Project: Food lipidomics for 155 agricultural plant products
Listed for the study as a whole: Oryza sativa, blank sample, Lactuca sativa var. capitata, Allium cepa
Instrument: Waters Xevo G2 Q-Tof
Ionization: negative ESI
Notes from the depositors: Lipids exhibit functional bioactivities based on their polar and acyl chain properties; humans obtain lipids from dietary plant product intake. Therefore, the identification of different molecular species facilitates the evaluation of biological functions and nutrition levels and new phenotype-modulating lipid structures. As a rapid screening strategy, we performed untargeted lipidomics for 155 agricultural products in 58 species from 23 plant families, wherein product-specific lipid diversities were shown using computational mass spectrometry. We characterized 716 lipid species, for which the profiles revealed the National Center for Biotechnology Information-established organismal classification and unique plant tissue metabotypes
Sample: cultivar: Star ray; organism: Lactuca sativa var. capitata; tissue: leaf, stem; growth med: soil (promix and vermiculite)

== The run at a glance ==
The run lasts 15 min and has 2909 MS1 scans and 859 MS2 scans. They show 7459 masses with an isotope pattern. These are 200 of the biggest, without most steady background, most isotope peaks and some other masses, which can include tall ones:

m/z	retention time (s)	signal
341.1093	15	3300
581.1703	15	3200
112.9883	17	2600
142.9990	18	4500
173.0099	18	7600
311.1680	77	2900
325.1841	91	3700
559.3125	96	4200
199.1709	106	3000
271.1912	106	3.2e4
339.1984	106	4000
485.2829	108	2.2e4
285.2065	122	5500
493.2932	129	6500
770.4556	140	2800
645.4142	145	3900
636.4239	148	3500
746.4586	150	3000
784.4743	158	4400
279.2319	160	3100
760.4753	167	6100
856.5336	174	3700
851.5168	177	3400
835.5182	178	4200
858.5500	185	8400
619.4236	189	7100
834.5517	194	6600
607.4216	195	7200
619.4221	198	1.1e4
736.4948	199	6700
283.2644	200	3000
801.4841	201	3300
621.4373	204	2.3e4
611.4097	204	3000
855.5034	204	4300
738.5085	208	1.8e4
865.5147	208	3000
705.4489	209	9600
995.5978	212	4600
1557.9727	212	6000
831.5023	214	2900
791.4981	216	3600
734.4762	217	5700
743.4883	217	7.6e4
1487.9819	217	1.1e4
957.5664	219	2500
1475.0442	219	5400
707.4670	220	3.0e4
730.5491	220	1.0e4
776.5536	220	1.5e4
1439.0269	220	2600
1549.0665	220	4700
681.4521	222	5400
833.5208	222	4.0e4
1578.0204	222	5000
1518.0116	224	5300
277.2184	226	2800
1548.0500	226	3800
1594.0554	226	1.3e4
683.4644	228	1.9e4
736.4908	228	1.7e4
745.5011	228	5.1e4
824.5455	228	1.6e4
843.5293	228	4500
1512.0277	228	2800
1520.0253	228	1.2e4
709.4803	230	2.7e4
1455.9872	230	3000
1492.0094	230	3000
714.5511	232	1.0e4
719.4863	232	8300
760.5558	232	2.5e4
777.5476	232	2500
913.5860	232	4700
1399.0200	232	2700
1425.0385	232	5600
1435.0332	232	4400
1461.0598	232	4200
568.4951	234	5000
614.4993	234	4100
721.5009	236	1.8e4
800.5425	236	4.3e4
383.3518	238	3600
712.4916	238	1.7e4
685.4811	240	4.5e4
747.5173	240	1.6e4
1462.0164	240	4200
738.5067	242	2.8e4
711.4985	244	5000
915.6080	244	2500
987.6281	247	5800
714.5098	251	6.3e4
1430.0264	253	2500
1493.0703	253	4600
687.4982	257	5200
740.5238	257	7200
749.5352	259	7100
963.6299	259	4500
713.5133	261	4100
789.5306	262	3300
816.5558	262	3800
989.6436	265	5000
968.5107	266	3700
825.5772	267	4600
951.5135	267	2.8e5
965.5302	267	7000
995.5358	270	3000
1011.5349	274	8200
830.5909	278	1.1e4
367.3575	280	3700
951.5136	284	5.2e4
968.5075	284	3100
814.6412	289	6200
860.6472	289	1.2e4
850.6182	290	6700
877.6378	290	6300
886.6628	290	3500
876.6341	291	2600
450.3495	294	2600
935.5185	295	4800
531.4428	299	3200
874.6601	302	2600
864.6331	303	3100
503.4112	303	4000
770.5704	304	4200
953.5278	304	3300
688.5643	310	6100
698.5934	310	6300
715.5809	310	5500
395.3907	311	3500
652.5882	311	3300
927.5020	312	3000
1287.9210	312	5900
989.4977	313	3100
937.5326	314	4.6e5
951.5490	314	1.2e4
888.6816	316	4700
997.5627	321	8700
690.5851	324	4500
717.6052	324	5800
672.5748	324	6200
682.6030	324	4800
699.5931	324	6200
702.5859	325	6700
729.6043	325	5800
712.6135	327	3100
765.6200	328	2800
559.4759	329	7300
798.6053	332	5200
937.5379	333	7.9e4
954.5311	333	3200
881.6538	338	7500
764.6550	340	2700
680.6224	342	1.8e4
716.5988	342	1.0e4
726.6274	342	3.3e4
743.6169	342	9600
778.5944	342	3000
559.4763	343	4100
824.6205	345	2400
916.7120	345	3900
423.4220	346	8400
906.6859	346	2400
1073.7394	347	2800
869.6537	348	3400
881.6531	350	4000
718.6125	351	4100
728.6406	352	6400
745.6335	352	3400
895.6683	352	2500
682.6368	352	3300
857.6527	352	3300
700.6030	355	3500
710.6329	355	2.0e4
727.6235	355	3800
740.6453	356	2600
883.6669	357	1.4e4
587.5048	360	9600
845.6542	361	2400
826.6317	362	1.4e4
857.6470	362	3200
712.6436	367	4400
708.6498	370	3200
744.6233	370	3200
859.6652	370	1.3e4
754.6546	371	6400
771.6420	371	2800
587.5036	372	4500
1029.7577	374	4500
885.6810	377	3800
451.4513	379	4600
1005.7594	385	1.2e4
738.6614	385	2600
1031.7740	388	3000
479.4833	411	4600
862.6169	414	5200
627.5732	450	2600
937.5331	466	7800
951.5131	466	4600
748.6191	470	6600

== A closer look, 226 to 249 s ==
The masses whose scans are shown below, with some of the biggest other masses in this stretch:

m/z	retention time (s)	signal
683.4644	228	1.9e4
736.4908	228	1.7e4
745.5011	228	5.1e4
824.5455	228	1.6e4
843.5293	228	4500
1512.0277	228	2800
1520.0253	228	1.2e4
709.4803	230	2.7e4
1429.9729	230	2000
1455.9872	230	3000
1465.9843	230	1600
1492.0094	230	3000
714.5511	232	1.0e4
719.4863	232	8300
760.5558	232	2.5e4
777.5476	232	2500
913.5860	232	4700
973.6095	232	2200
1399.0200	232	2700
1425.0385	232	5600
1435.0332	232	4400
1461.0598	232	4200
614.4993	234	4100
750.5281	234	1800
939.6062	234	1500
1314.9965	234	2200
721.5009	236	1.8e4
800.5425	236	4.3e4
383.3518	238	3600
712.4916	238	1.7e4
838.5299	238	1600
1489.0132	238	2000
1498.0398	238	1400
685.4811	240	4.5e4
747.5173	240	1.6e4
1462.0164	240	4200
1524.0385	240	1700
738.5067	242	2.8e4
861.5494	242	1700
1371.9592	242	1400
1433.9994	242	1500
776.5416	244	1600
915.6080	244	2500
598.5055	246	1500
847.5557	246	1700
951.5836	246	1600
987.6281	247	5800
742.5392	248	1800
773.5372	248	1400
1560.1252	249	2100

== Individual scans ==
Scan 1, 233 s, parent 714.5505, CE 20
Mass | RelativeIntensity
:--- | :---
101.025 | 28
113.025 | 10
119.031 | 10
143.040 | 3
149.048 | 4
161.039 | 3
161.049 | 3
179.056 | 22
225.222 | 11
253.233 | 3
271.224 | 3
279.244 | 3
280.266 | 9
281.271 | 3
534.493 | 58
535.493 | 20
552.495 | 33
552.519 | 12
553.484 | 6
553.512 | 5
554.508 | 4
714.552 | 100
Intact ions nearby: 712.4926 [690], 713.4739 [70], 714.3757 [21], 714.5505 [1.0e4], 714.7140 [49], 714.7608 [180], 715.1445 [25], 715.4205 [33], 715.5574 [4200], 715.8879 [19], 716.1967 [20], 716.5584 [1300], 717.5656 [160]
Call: Ion formula C40H76NO9-; adduct and structure open.
Assigned peaks: m/z 714.552 C40H76NO9- precursor; m/z 553.484 C34H65O5- (C6H11NO4 lost); m/z 552.519 C38H66NO-; m/z 552.495 C34H66NO4- (C6H10O5 lost); m/z 534.493 C34H64NO3- (C6H12O6 lost); m/z 280.266 C18H34NO-; m/z 225.222 C15H29O-; m/z 179.056 C6H11O6-; m/z 113.025 C5H5O3-; m/z 101.025 C4H5O3-

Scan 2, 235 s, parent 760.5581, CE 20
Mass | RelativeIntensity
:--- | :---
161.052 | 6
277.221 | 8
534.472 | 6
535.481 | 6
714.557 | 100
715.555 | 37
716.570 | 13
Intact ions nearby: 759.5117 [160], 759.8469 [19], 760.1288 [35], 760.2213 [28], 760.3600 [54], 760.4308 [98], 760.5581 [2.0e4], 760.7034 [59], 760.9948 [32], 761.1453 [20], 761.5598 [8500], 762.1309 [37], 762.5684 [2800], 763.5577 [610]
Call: Appears at about the same time as scan 1, and together they fit one molecule, C40H77NO9, as [M-H]- there and [M+HCOO]- here. That would make the ion C41H78NO11-.
Assigned peaks: m/z 716.570 C40H78NO9- (CO2 lost); m/z 714.557 C40H76NO9- (CH2O2 lost); m/z 534.472 C30H64NO6-

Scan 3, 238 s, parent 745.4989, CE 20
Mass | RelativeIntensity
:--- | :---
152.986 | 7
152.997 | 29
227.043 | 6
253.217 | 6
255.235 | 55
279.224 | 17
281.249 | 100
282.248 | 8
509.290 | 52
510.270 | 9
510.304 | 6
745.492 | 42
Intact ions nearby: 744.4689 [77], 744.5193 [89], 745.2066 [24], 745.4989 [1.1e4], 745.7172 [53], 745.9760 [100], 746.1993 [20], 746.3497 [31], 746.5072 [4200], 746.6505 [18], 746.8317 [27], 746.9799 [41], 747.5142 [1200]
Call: Lipid: PG 16:1_18:1 (C40H75O10P, [M-H]-).
Assigned peaks: m/z 509.290 C24H46O9P-; m/z 281.249 C18H33O2-; m/z 255.235 C16H31O2-; m/z 253.217 C16H29O2-; m/z 152.997 C3H6O5P-

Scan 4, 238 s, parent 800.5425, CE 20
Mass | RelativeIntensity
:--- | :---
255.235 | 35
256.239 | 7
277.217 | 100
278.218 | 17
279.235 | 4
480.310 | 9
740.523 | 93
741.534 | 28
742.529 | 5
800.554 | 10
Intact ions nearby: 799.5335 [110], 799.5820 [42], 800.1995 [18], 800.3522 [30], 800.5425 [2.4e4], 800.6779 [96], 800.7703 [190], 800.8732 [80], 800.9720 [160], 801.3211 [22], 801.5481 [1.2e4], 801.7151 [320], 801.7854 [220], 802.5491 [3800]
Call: Fragments are those of a phosphatidylcholine. Mass fits PC 16:0_18:3, C42H78NO8P, as [M+HCOO]-.
Assigned peaks: m/z 740.523 C41H75NO8P- (C2H4O2 lost); m/z 480.310 C23H47NO7P-; m/z 279.235 C18H31O2-; m/z 277.217 C18H29O2-; m/z 255.235 C16H31O2-

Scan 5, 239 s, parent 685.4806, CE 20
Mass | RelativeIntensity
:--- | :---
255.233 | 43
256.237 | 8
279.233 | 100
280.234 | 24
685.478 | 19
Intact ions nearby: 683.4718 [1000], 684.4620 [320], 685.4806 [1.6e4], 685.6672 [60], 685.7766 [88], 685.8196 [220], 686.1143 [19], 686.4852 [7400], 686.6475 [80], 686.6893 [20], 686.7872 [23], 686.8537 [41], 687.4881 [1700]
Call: Likely formula C38H71O8P ([M-H]-, ion C38H70O8P-).
Possible structures for C38H71O8P [M-H]- (probability): 0.13 CCCCCC=CCC=CCCCCCCCC(=O)OCC(COP(=O)(O)OC)OC(=O)CCCCCCCCCCCCCCC (in silico); 0.11 CCCCCCC=CCCCCCCCC(=O)OCC(COP(=O)(O)OC)OC(=O)CCCCCCCC=CCCCCCCCC; 0.04 CCCCCCCC=CCCCCCCCC(=O)OCC(COP(=O)(O)OC)OC(=O)CCCCCCCC=CCCCCCCC; 0.72 none of these
Assigned peaks: m/z 685.478 C38H70O8P- precursor; m/z 279.233 C18H31O2-; m/z 255.233 C16H31O2-

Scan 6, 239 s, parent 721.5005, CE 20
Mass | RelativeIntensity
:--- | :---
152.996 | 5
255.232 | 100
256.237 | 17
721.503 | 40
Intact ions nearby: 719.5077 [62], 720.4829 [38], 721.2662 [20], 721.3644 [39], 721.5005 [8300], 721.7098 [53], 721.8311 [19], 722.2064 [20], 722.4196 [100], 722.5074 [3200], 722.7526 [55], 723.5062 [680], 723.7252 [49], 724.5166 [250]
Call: Level 3: PG 16:0_16:0 | C38H75O10P | [M-H]-.
Assigned peaks: m/z 721.503 C38H74O10P- precursor; m/z 255.232 C16H31O2-; m/z 152.996 C3H6O5P-

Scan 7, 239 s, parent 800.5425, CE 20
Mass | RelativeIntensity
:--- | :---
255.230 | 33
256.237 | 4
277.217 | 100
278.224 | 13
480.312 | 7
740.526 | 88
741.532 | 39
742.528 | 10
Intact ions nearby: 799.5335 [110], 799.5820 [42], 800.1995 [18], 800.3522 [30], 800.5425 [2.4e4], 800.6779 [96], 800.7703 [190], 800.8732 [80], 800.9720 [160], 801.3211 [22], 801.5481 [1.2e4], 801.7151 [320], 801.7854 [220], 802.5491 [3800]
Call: The fragments point to phosphatidylcholine: PC 16:0_18:3, C42H78NO8P, [M+HCOO]-. Chain lengths come from the fragments; sn-positions and double-bond positions are open.
Assigned peaks: m/z 740.526 C41H75NO8P- (C2H4O2 lost); m/z 480.312 C23H47NO7P-; m/z 277.217 C18H29O2-; m/z 255.230 C16H31O2-

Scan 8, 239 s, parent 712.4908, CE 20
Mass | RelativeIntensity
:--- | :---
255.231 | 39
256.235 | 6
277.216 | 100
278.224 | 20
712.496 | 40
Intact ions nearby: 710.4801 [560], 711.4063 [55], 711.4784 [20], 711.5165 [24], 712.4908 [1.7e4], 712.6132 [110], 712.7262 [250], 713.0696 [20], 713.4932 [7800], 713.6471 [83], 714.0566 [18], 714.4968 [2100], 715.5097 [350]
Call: Lipid: PE 16:0_18:3 (C39H72NO8P, [M-H]-).
Assigned peaks: m/z 712.496 C39H71NO8P- precursor; m/z 277.216 C18H29O2-; m/z 255.231 C16H31O2-

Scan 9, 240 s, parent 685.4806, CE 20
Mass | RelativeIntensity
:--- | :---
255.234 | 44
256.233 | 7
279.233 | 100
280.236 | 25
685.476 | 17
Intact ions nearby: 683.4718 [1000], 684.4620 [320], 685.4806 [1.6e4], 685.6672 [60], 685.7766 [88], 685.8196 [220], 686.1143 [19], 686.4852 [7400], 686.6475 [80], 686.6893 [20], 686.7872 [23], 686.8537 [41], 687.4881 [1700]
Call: Likely formula C38H71O8P ([M-H]-, ion C38H70O8P-).
Possible structures for C38H71O8P [M-H]- (probability): 0.13 CCCCCC=CCC=CCCCCCCCC(=O)OCC(COP(=O)(O)OC)OC(=O)CCCCCCCCCCCCCCC (in silico); 0.11 CCCCCCC=CCCCCCCCC(=O)OCC(COP(=O)(O)OC)OC(=O)CCCCCCCC=CCCCCCCCC; 0.04 CCCCCCCC=CCCCCCCCC(=O)OCC(COP(=O)(O)OC)OC(=O)CCCCCCCC=CCCCCCCC; 0.72 none of these
Assigned peaks: m/z 685.476 C38H70O8P- precursor; m/z 279.233 C18H31O2-; m/z 255.234 C16H31O2-

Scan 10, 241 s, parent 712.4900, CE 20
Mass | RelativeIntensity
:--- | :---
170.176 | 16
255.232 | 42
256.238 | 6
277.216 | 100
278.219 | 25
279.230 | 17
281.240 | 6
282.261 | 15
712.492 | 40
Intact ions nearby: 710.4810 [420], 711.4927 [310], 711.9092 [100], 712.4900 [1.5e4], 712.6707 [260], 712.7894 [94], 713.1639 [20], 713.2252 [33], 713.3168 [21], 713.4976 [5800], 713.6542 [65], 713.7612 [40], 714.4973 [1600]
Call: phosphatidylethanolamine; PE 16:0_18:3; C39H72NO8P; [M-H]-.
Assigned peaks: m/z 712.492 C39H71NO8P- precursor; m/z 277.216 C18H29O2-; m/z 255.232 C16H31O2-

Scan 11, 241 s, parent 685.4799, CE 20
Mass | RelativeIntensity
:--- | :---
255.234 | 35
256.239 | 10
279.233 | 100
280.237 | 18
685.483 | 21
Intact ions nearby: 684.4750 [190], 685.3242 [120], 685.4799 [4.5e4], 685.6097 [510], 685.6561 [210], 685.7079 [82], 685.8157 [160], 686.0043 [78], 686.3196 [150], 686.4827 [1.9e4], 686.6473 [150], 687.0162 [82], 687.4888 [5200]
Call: Likely formula C38H71O8P ([M-H]-, ion C38H70O8P-). Class: Glycerophospholipids.
Possible structures for C38H71O8P [M-H]- (probability): 0.13 CCCCCC=CCC=CCCCCCCCC(=O)OCC(COP(=O)(O)OC)OC(=O)CCCCCCCCCCCCCCC (in silico); 0.11 CCCCCCC=CCCCCCCCC(=O)OCC(COP(=O)(O)OC)OC(=O)CCCCCCCC=CCCCCCCCC; 0.04 CCCCCCCC=CCCCCCCCC(=O)OCC(COP(=O)(O)OC)OC(=O)CCCCCCCC=CCCCCCCC; 0.72 none of these
Assigned peaks: m/z 685.483 C38H70O8P- precursor; m/z 279.233 C18H31O2-; m/z 255.234 C16H31O2-

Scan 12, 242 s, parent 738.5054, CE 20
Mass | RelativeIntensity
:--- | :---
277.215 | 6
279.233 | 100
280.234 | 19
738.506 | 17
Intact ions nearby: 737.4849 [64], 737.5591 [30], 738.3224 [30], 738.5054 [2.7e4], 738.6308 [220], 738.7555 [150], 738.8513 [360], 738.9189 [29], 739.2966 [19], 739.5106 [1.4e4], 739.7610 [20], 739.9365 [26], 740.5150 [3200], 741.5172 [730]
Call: Level 3: PE 18:2_18:2 | C41H74NO8P | [M-H]-.
Assigned peaks: m/z 738.506 C41H73NO8P- precursor; m/z 279.233 C18H31O2-; m/z 277.215 C18H29O2-

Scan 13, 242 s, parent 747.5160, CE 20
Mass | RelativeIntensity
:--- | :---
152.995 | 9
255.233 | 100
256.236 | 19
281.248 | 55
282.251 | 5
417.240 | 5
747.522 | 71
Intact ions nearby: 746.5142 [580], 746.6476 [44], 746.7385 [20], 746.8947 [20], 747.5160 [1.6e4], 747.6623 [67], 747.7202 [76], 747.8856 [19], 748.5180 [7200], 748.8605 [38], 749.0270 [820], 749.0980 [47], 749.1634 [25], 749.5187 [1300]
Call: Level 3: PG 16:0_18:1 | C40H77O10P | [M-H]-.
Assigned peaks: m/z 747.522 C40H76O10P- precursor; m/z 417.240 C21H38O6P-; m/z 281.248 C18H33O2-; m/z 255.233 C16H31O2-; m/z 152.995 C3H6O5P-

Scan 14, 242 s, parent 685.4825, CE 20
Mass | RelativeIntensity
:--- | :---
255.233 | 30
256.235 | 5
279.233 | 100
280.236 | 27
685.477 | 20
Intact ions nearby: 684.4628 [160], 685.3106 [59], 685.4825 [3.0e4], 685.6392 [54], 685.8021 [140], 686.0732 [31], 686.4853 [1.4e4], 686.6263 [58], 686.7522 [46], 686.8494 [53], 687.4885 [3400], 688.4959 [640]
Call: Likely formula C38H71O8P ([M-H]-, ion C38H70O8P-).
Possible structures for C38H71O8P [M-H]- (probability): 0.13 CCCCCC=CCC=CCCCCCCCC(=O)OCC(COP(=O)(O)OC)OC(=O)CCCCCCCCCCCCCCC (in silico); 0.11 CCCCCCC=CCCCCCCCC(=O)OCC(COP(=O)(O)OC)OC(=O)CCCCCCCC=CCCCCCCCC; 0.04 CCCCCCCC=CCCCCCCCC(=O)OCC(COP(=O)(O)OC)OC(=O)CCCCCCCC=CCCCCCCC; 0.72 none of these
Assigned peaks: m/z 685.477 C38H70O8P- precursor; m/z 279.233 C18H31O2-; m/z 255.233 C16H31O2-

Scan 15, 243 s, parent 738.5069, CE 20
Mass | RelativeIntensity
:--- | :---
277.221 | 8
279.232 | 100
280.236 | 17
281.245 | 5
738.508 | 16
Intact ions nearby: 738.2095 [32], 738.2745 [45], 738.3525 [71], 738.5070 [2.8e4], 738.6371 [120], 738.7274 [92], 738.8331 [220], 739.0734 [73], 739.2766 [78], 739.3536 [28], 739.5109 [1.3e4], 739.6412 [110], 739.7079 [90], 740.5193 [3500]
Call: phosphatidylethanolamine; PE 18:2_18:2; C41H74NO8P; [M-H]-. Double-bond positions are not determined.
Assigned peaks: m/z 738.508 C41H73NO8P- precursor; m/z 279.232 C18H31O2-

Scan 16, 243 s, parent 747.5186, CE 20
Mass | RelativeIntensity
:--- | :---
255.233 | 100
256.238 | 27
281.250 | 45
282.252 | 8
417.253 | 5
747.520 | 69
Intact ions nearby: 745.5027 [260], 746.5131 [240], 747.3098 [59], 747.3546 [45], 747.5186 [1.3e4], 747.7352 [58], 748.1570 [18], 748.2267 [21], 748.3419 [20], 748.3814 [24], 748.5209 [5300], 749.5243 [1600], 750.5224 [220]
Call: [M-H]- of PG 16:0_18:1, C40H77O10P (rule-based lipid annotation).
Assigned peaks: m/z 747.520 C40H76O10P- precursor; m/z 281.250 C18H33O2-; m/z 255.233 C16H31O2-

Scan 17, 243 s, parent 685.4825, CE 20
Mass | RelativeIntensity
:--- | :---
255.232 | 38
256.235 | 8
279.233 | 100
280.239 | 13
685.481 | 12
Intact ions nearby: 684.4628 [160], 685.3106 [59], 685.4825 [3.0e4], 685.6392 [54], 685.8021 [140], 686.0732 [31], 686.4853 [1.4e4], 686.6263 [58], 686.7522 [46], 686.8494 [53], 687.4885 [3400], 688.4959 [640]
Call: Likely formula C38H71O8P ([M-H]-, ion C38H70O8P-).
Possible structures for C38H71O8P [M-H]- (probability): 0.13 CCCCCC=CCC=CCCCCCCCC(=O)OCC(COP(=O)(O)OC)OC(=O)CCCCCCCCCCCCCCC (in silico); 0.11 CCCCCCC=CCCCCCCCC(=O)OCC(COP(=O)(O)OC)OC(=O)CCCCCCCC=CCCCCCCCC; 0.04 CCCCCCCC=CCCCCCCCC(=O)OCC(COP(=O)(O)OC)OC(=O)CCCCCCCC=CCCCCCCC; 0.72 none of these
Assigned peaks: m/z 685.481 C38H70O8P- precursor; m/z 279.233 C18H31O2-; m/z 255.232 C16H31O2-

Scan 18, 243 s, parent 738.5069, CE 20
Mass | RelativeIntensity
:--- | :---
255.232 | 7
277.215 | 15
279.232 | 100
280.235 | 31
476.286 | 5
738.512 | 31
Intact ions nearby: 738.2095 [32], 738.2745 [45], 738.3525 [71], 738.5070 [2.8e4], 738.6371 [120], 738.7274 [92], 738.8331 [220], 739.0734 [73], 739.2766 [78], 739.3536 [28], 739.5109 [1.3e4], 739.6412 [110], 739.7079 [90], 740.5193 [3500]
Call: Lipid: PE 18:2_18:2 (C41H74NO8P, [M-H]-).
Assigned peaks: m/z 738.512 C41H73NO8P- precursor; m/z 279.232 C18H31O2-; m/z 277.215 C18H29O2-; m/z 255.232 C16H31O2-

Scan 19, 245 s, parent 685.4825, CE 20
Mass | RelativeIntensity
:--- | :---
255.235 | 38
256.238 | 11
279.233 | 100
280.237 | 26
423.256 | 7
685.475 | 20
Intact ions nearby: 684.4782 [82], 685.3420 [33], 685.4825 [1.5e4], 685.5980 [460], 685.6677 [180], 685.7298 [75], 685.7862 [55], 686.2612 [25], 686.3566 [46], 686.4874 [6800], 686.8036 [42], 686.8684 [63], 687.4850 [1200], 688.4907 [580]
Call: Likely formula C38H71O8P ([M-H]-, ion C38H70O8P-). Class: Glycerophospholipids.
Possible structures for C38H71O8P [M-H]- (probability): 0.13 CCCCCC=CCC=CCCCCCCCC(=O)OCC(COP(=O)(O)OC)OC(=O)CCCCCCCCCCCCCCC (in silico); 0.11 CCCCCCC=CCCCCCCCC(=O)OCC(COP(=O)(O)OC)OC(=O)CCCCCCCC=CCCCCCCCC; 0.04 CCCCCCCC=CCCCCCCCC(=O)OCC(COP(=O)(O)OC)OC(=O)CCCCCCCC=CCCCCCCC; 0.72 none of these
Assigned peaks: m/z 685.475 C38H70O8P- precursor; m/z 279.233 C18H31O2-; m/z 255.235 C16H31O2-

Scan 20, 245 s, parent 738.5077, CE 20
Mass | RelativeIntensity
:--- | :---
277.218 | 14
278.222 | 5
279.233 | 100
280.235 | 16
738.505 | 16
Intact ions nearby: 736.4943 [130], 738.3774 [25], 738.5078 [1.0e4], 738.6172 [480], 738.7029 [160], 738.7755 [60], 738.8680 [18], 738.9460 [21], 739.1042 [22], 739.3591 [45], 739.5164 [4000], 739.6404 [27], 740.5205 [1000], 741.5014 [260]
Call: Likely formula C41H74NO8P ([M-H]-, ion C41H73NO8P-).
Assigned peaks: m/z 738.505 C41H73NO8P- precursor; m/z 279.233 C18H31O2-; m/z 277.218 C18H29O2-

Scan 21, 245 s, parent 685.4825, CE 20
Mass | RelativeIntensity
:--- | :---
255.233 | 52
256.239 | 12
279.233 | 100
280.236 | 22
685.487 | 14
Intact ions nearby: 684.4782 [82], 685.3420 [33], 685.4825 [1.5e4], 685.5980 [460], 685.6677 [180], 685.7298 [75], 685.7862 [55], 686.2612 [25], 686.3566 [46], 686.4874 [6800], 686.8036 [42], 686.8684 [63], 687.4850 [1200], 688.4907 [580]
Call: Likely formula C38H71O8P ([M-H]-, ion C38H70O8P-).
Possible structures for C38H71O8P [M-H]- (probability): 0.13 CCCCCC=CCC=CCCCCCCCC(=O)OCC(COP(=O)(O)OC)OC(=O)CCCCCCCCCCCCCCC (in silico); 0.11 CCCCCCC=CCCCCCCCC(=O)OCC(COP(=O)(O)OC)OC(=O)CCCCCCCC=CCCCCCCCC; 0.04 CCCCCCCC=CCCCCCCCC(=O)OCC(COP(=O)(O)OC)OC(=O)CCCCCCCC=CCCCCCCC; 0.72 none of these
Assigned peaks: m/z 685.487 C38H70O8P- precursor; m/z 279.233 C18H31O2-; m/z 255.233 C16H31O2-

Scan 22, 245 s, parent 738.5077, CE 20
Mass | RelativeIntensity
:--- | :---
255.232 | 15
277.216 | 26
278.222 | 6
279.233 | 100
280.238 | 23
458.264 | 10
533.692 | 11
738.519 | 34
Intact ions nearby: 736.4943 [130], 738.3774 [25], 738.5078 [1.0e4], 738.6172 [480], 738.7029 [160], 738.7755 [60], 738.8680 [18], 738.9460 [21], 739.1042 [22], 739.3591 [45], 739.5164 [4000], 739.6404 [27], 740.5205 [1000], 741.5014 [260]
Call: Lipid: PE 18:2_18:2 (C41H74NO8P, [M-H]-). Double-bond positions are not determined.
Assigned peaks: m/z 458.264 C23H41NO6P-; m/z 279.233 C18H31O2-; m/z 277.216 C18H29O2-; m/z 255.232 C16H31O2-

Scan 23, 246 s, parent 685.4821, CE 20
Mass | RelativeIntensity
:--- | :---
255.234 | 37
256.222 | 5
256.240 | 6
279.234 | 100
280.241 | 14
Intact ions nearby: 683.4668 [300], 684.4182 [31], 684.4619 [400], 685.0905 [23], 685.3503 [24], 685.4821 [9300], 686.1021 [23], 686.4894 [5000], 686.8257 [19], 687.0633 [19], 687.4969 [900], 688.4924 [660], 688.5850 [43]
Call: Likely formula C38H71O8P ([M-H]-, ion C38H70O8P-).
Possible structures for C38H71O8P [M-H]- (probability): 0.13 CCCCCC=CCC=CCCCCCCCC(=O)OCC(COP(=O)(O)OC)OC(=O)CCCCCCCCCCCCCCC (in silico); 0.11 CCCCCCC=CCCCCCCCC(=O)OCC(COP(=O)(O)OC)OC(=O)CCCCCCCC=CCCCCCCCC; 0.04 CCCCCCCC=CCCCCCCCC(=O)OCC(COP(=O)(O)OC)OC(=O)CCCCCCCC=CCCCCCCC; 0.72 none of these
Assigned peaks: m/z 279.234 C18H31O2-; m/z 255.234 C16H31O2-

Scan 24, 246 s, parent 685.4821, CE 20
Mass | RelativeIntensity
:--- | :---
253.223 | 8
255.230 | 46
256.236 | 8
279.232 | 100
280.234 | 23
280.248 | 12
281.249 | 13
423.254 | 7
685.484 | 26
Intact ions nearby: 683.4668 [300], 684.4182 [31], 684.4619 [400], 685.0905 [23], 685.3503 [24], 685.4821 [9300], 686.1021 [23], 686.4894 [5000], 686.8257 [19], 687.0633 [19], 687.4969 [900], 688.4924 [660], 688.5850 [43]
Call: Likely formula C38H71O8P ([M-H]-, ion C38H70O8P-).
Possible structures for C38H71O8P [M-H]- (probability): 0.13 CCCCCC=CCC=CCCCCCCCC(=O)OCC(COP(=O)(O)OC)OC(=O)CCCCCCCCCCCCCCC (in silico); 0.11 CCCCCCC=CCCCCCCCC(=O)OCC(COP(=O)(O)OC)OC(=O)CCCCCCCC=CCCCCCCCC; 0.04 CCCCCCCC=CCCCCCCCC(=O)OCC(COP(=O)(O)OC)OC(=O)CCCCCCCC=CCCCCCCC; 0.72 none of these
Assigned peaks: m/z 685.484 C38H70O8P- precursor; m/z 423.254 C20H40O7P-; m/z 281.249 C18H33O2-; m/z 279.232 C18H31O2-; m/z 255.230 C16H31O2-

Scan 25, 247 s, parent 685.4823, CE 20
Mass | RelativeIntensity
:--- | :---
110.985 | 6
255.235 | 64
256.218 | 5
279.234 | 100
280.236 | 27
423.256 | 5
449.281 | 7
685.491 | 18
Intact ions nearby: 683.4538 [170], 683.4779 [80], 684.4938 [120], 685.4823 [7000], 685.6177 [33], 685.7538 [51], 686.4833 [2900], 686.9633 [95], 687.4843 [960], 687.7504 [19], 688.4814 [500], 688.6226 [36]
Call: Likely formula C38H71O8P ([M-H]-, ion C38H70O8P-).
Possible structures for C38H71O8P [M-H]- (probability): 0.13 CCCCCC=CCC=CCCCCCCCC(=O)OCC(COP(=O)(O)OC)OC(=O)CCCCCCCCCCCCCCC (in silico); 0.11 CCCCCCC=CCCCCCCCC(=O)OCC(COP(=O)(O)OC)OC(=O)CCCCCCCC=CCCCCCCCC; 0.04 CCCCCCCC=CCCCCCCCC(=O)OCC(COP(=O)(O)OC)OC(=O)CCCCCCCC=CCCCCCCC; 0.72 none of these
Assigned peaks: m/z 423.256 C20H40O7P-; m/z 279.234 C18H31O2-; m/z 255.235 C16H31O2-; m/z 110.985 CH4O4P-

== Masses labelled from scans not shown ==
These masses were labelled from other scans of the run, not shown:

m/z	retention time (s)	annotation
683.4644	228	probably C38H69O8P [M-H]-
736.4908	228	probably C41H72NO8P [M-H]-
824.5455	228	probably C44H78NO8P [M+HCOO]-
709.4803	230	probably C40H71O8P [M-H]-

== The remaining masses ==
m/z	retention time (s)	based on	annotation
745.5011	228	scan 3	PG 16:1_18:1 or its isomer BMP, C40H75O10P [M-H]-
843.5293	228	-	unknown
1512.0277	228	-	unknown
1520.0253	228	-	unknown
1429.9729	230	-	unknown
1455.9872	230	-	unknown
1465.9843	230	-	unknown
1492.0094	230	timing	probably [2M-H]- of the molecule that gives 745.5011 (PG 16:1_18:1 or its isomer BMP)
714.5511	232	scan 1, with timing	probably [M-H]- of the molecule that gives 760.5558 (C40H77NO9)
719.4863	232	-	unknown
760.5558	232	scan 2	C41H78NO11-, which with 714.5511 and 777.5476 fits [M+HCOO]- of C40H77NO9
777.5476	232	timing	probably [M+NO3]- of the molecule that gives 760.5558 (C40H77NO9)
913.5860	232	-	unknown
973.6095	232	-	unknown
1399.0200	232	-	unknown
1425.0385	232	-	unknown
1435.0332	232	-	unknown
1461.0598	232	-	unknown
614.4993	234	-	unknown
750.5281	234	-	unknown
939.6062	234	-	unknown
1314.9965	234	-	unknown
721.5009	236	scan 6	PG 16:0_16:0 or its isomer BMP, C38H75O10P [M-H]-
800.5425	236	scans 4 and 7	PC 16:0_18:3, C42H78NO8P [M+HCOO]-
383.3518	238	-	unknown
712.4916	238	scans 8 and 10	PE 16:0_18:3, C39H72NO8P [M-H]-
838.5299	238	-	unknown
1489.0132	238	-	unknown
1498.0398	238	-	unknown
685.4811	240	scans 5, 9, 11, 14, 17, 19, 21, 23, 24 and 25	probably C38H71O8P [M-H]-
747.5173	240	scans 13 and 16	PG 16:0_18:1 or its isomer BMP, C40H77O10P [M-H]-
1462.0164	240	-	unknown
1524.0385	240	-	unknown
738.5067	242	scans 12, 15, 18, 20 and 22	PE 18:2_18:2, C41H74NO8P [M-H]-
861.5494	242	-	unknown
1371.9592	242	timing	probably [2M-H]- of the molecule that gives 685.4811 (C38H71O8P)
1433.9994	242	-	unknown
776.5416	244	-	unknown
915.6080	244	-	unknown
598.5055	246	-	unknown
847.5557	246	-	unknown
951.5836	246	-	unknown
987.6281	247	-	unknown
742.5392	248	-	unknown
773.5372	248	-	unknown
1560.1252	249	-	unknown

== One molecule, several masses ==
- At 228 s, 2 masses probably come from one molecule, PG 16:1_18:1 or its isomer BMP (C40H75O10P): 745.5011 [M-H]- and 1492.0094 [2M-H]-.
- At 232 s, 3 masses probably come from one molecule, C40H77NO9: 760.5558 [M+HCOO]-, 714.5511 [M-H]- and 777.5476 [M+NO3]-.
- At 240 s, 2 masses probably come from one molecule, C38H71O8P: 685.4811 [M-H]- and 1371.9592 [2M-H]-.